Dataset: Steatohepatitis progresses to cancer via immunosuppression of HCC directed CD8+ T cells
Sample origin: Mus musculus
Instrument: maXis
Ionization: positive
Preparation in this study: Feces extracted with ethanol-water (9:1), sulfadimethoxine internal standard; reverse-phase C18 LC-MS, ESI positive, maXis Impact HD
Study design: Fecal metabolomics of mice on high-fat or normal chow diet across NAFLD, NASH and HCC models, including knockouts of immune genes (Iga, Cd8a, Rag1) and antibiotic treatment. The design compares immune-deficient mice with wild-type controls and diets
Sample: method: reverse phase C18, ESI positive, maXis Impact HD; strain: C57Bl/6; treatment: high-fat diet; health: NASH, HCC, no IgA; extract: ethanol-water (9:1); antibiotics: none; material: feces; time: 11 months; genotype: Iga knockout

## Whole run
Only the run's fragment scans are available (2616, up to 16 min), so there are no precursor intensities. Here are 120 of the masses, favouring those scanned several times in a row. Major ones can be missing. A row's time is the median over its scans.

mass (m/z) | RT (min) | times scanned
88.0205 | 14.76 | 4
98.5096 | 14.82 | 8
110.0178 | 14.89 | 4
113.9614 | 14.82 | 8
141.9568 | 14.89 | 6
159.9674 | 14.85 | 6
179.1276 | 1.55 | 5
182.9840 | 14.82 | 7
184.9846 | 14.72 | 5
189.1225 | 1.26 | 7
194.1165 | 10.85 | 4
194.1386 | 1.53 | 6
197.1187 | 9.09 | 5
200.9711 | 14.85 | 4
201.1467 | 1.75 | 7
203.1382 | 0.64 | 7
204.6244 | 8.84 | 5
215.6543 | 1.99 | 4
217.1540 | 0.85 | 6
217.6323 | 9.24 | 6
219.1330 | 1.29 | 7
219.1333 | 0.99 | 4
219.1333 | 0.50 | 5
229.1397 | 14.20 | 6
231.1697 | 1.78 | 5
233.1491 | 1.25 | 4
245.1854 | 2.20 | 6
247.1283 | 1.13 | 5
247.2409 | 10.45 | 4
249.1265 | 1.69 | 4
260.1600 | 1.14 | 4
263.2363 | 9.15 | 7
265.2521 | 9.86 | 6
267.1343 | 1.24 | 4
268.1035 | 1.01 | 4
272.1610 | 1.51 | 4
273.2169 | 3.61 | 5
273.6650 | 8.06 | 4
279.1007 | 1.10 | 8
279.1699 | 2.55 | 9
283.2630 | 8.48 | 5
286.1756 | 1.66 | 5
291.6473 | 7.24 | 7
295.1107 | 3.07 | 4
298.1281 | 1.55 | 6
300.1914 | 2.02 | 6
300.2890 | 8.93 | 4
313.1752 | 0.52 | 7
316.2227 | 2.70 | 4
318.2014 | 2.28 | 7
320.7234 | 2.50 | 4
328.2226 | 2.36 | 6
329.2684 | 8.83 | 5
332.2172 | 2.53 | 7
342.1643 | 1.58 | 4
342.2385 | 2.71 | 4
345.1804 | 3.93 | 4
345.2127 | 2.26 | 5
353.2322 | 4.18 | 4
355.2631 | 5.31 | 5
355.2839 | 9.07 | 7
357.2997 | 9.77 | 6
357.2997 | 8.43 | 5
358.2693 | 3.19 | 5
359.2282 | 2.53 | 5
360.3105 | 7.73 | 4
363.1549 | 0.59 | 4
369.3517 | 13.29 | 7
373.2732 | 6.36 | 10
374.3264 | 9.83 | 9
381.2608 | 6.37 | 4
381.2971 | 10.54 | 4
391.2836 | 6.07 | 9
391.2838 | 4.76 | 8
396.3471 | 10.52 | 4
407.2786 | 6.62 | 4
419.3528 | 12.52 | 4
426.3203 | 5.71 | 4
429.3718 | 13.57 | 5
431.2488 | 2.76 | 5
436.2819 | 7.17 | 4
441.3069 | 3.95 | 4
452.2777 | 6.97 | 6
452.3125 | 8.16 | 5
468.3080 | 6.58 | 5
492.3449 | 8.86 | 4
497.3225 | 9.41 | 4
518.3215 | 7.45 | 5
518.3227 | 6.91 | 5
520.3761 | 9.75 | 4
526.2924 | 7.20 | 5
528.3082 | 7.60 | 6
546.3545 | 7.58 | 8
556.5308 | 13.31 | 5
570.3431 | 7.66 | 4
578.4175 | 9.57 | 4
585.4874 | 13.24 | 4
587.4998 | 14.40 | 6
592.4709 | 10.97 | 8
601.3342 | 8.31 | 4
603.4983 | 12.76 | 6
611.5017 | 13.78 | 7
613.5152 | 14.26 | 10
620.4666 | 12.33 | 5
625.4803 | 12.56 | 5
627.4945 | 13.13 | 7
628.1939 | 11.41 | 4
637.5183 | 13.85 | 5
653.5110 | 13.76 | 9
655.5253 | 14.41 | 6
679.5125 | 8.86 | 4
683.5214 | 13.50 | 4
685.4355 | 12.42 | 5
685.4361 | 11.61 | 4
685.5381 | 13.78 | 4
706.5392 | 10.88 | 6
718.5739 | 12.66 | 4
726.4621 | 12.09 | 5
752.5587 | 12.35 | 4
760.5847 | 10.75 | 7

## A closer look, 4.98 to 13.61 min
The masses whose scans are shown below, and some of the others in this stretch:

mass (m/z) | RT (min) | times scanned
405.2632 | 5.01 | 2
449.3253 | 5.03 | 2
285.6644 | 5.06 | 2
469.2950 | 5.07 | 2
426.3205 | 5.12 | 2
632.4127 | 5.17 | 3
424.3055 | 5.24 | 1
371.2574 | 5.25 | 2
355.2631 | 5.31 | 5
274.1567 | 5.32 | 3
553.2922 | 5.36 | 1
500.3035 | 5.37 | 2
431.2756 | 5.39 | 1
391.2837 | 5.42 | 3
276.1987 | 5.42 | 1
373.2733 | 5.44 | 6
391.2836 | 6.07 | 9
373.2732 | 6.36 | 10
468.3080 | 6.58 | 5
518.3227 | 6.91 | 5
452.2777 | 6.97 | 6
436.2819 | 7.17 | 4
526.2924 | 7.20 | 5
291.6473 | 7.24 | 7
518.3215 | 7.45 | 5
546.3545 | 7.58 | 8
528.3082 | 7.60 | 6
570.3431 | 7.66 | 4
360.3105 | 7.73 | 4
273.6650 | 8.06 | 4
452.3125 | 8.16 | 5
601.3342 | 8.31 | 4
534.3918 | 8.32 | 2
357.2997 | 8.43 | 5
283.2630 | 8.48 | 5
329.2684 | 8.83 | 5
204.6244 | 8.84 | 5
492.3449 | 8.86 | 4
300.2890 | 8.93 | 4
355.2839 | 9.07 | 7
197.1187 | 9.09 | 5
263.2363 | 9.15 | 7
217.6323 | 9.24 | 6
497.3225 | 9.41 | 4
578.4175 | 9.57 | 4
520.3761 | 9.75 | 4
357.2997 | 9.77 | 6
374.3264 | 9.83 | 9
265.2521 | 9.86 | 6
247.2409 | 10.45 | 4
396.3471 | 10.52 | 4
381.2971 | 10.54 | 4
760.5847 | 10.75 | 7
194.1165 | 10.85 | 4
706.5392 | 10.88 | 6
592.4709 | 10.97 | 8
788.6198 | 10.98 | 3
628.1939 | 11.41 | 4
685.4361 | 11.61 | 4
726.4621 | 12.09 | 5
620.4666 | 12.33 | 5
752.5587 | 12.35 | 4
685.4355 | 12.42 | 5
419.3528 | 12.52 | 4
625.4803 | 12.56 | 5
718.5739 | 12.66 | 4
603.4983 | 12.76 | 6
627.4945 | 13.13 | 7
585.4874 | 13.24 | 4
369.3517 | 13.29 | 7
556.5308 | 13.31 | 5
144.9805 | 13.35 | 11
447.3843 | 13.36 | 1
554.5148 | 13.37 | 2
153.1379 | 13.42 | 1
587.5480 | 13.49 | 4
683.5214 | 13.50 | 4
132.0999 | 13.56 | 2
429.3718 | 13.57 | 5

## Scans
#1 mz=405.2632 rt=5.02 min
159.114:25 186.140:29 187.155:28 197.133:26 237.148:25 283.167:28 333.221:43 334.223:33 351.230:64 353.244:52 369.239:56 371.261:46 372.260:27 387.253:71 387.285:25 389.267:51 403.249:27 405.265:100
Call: Losses from the precursor: 2 H2O to 369.239, 3 H2O to 351.230. No formula scored well. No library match.

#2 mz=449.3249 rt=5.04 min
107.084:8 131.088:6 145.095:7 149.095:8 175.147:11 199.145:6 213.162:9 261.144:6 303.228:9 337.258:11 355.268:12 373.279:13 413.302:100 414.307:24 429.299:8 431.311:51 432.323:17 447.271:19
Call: Ion C27H45O5+, likely [M+H]+ of C27H44O5; structure open. (p = 0.71).
Annotated peaks:
- 107.084: C8H11+
- 149.095: C10H13O+
- 175.147: C13H19+
- 213.162: C16H21+
- 303.228: C20H31O2+
- 413.302: C27H41O3+ loss of 2 H2O
- 431.311: C27H43O4+ loss of H2O
- 432.323: C27H44O4+•

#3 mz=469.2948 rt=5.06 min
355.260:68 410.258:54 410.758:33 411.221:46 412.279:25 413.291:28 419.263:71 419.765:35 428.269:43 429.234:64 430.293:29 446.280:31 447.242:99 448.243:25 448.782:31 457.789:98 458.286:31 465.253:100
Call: No formula scored well. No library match.

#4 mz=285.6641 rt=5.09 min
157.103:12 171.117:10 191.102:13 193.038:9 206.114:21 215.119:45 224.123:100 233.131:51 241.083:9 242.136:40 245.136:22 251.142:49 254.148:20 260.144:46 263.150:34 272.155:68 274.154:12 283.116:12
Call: No formula scored well. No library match.

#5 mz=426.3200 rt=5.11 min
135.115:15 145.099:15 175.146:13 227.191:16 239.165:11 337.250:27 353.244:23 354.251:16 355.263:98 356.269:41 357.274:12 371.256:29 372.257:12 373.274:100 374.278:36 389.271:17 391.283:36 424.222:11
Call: The ion is C24H44NO5+.

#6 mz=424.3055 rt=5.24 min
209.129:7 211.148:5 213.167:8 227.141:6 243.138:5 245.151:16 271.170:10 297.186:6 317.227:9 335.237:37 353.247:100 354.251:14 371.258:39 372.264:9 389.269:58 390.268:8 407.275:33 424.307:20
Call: The ion is C24H42NO5+. This scan alone may not settle the call.

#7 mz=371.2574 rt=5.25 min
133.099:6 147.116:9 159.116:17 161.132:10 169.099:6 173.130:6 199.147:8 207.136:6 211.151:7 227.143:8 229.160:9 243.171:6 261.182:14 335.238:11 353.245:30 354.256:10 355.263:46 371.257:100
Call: The ion is C24H35O3+.

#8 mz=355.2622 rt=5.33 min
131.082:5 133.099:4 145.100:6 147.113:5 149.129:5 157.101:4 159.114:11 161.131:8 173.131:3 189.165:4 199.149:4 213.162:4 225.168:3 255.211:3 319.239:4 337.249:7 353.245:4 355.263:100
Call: The ion is C24H35O2+.

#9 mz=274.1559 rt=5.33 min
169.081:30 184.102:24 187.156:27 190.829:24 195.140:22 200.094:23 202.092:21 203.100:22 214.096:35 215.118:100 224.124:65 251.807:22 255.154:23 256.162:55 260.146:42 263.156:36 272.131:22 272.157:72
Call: No formula scored well. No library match.

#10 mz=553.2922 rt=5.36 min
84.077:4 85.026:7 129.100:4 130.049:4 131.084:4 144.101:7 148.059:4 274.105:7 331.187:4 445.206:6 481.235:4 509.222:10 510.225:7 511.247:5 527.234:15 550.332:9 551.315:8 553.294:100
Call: Small ions: 144.101 C7H14NO2+, 131.084 C10H11+, 130.049 C5H8NO3+. No formula scored well. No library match.

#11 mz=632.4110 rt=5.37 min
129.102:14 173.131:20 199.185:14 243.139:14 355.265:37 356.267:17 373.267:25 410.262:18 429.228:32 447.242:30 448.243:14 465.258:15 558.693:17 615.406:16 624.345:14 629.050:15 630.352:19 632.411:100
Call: Small ions: 173.131 C13H17+, 129.102 C6H13N2O+. No formula scored well. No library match.

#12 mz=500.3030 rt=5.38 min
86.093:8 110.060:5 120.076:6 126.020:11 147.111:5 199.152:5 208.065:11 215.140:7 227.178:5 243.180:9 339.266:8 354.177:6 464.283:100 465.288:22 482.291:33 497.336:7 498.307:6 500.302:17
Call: The ion is C26H46NO6S+.

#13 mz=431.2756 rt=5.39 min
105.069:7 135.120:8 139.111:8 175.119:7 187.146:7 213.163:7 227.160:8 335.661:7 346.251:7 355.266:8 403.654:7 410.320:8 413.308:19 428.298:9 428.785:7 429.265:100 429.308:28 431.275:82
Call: The ion is C24H40NaO5+. This scan alone may not settle the call.

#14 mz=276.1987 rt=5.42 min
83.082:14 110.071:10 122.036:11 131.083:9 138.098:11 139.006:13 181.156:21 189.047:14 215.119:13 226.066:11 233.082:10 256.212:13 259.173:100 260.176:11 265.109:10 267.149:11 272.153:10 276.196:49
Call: Tentative composition C14H30NO2S+. This scan alone may not settle the call. Much of the strong signal is not assigned to this ion.

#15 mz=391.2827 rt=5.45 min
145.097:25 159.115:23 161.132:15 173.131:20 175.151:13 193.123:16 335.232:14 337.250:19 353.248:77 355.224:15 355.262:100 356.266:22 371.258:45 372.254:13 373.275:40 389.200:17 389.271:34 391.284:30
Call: The ion is C24H39O4+. This scan alone may not settle the call.

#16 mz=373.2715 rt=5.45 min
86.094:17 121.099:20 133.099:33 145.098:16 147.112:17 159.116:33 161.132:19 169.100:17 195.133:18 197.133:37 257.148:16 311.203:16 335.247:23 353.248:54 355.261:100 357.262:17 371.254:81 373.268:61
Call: Small ions: 169.100 C13H13+, 159.116 C12H15+, 147.112 C6H15N2O2+. No formula scored well. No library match.

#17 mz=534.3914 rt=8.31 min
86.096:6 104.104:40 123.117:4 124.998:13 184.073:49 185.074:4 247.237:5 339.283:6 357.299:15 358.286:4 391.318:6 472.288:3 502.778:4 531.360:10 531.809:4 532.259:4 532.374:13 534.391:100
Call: Tentatively the lipid LPC O-20:2 (C28H56NO6P, [M+H]+).

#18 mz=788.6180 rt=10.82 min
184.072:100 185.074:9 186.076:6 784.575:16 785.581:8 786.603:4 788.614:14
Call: [M+H]+ of PC 36:1, C44H86NO8P (rule-based lipid annotation).
Annotated peaks:
- 184.072: C5H15NO4P+
- 788.614: C44H87NO8P+ (precursor)

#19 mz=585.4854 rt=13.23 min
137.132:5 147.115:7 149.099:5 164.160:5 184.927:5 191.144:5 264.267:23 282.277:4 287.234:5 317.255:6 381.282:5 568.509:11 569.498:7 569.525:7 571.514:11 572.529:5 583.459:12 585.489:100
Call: Small ions: 147.115 C11H15+, 137.132 C10H17+. No formula scored well. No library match.

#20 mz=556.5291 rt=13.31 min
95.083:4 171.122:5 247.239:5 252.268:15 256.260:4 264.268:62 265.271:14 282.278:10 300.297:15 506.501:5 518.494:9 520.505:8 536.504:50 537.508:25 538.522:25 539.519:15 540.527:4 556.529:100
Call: Tentative composition C34H70NO4+. This scan alone may not settle the call.

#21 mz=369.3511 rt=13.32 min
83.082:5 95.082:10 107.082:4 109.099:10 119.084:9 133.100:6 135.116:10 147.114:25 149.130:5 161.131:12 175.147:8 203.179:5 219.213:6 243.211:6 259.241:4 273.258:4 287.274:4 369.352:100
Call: Small ions: 161.131 C12H17+, 135.116 C10H15+, 133.100 C10H13+, 119.084 C9H11+. No formula scored well. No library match.

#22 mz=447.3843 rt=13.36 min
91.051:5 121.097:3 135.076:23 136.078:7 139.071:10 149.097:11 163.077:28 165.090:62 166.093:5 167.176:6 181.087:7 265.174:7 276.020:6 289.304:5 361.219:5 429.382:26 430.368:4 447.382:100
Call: The ion is C29H51O3+. This scan alone may not settle the call.

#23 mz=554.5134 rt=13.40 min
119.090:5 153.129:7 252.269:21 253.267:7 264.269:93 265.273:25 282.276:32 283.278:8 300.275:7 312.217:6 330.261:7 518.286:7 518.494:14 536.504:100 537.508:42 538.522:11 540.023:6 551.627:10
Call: The ion is C34H68NO4+. This scan alone may not settle the call.

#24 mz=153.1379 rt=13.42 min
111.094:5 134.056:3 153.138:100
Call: Tentative composition C9H17N2+. This scan alone may not settle the call.

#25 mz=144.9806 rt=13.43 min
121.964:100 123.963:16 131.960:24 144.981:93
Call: Reads as inorganic or metal-containing ion. (p = 0.80)

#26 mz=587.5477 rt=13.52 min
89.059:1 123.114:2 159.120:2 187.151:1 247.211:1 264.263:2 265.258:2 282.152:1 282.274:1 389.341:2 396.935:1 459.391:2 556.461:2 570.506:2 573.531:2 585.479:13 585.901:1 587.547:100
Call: Tentative composition C36H72N2NaO2+. Another ion of the same compound would help confirm this.

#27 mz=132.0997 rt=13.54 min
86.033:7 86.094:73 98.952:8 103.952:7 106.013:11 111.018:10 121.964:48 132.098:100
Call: Losses from the precursor: CH2O2 to 86.094. No formula scored well. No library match.

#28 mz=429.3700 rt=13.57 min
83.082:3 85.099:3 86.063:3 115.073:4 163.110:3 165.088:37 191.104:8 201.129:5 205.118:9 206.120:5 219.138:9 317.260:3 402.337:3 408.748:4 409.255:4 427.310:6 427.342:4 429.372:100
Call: Tentative composition C29H49O2+. This scan alone may not settle the call.

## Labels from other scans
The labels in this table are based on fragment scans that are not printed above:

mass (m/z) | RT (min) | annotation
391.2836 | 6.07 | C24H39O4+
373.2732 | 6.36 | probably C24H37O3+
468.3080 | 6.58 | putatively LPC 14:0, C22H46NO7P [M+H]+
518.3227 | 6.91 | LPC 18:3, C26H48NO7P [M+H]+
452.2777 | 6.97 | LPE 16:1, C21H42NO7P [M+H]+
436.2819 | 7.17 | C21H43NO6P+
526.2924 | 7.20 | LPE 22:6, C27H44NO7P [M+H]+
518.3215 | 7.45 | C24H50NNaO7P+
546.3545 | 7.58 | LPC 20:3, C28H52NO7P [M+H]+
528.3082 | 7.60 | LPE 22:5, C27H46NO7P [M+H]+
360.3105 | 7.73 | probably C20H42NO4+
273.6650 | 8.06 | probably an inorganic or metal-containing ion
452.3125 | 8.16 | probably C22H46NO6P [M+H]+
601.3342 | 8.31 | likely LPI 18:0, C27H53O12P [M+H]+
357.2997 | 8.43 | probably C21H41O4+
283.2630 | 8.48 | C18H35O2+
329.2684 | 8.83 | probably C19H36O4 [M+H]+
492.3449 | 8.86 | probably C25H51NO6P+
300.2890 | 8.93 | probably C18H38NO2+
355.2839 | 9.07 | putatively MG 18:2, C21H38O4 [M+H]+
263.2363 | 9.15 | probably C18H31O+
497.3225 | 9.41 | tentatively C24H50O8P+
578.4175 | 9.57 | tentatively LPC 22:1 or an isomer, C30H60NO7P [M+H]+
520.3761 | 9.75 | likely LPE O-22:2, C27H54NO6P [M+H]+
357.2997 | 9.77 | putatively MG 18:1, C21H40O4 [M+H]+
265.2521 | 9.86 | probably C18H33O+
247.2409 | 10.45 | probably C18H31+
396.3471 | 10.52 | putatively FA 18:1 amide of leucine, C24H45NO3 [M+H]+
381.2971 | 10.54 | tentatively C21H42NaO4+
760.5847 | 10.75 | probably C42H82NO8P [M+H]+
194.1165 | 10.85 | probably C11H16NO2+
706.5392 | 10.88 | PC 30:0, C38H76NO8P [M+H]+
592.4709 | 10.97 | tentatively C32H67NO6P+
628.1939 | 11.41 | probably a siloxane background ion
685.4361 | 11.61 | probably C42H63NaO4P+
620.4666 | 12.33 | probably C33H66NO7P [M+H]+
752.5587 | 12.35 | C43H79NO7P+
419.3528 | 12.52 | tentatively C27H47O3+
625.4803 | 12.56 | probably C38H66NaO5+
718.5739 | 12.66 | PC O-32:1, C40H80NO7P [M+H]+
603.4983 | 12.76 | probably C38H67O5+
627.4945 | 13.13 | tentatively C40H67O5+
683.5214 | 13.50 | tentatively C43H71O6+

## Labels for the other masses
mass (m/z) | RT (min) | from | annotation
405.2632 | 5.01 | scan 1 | unassigned
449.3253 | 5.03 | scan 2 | probably C27H44O5 [M+H]+
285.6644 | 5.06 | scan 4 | unassigned
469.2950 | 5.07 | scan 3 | unassigned
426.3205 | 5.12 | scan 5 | probably C24H44NO5+
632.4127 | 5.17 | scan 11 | unassigned
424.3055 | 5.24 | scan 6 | probably C24H42NO5+
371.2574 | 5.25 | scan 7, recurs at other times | probably C24H35O3+ (perhaps background, or a peak's tail)
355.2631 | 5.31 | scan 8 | probably C24H35O2+
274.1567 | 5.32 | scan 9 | unassigned
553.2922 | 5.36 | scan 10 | unassigned
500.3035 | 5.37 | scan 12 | probably C26H46NO6S+
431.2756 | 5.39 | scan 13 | probably C24H40NaO5+
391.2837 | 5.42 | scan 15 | probably C24H39O4+
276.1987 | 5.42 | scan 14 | tentatively C14H30NO2S+ (the spectrum may be mixed)
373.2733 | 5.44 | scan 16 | unassigned
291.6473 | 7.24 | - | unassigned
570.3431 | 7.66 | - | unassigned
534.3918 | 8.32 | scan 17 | tentatively LPC O-20:2, C28H56NO6P [M+H]+
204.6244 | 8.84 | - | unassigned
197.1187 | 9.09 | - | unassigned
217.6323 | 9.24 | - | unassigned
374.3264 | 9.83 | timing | probably [M+NH4]+ of the molecule that gives 357.2997 (putatively MG 18:1)
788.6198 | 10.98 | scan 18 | PC 36:1, C44H86NO8P [M+H]+
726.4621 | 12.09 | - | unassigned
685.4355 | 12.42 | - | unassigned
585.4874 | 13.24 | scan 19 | unassigned
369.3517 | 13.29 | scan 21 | unassigned
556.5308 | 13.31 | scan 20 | tentatively C34H70NO4+
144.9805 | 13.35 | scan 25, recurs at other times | probably an inorganic or metal-containing ion (perhaps background, or a peak's tail)
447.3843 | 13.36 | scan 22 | probably C29H51O3+
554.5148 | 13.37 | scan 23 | probably C34H68NO4+
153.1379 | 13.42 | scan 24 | tentatively C9H17N2+
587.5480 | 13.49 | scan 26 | tentatively C36H72N2NaO2+
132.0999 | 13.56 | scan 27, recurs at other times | unassigned (perhaps background, or a peak's tail)
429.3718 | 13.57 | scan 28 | tentatively C29H49O2+

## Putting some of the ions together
- At 9.77 min, 2 masses probably come from one molecule, putatively MG 18:1 (C21H40O4): 357.2997 [M+H]+ and 374.3264 [M+NH4]+.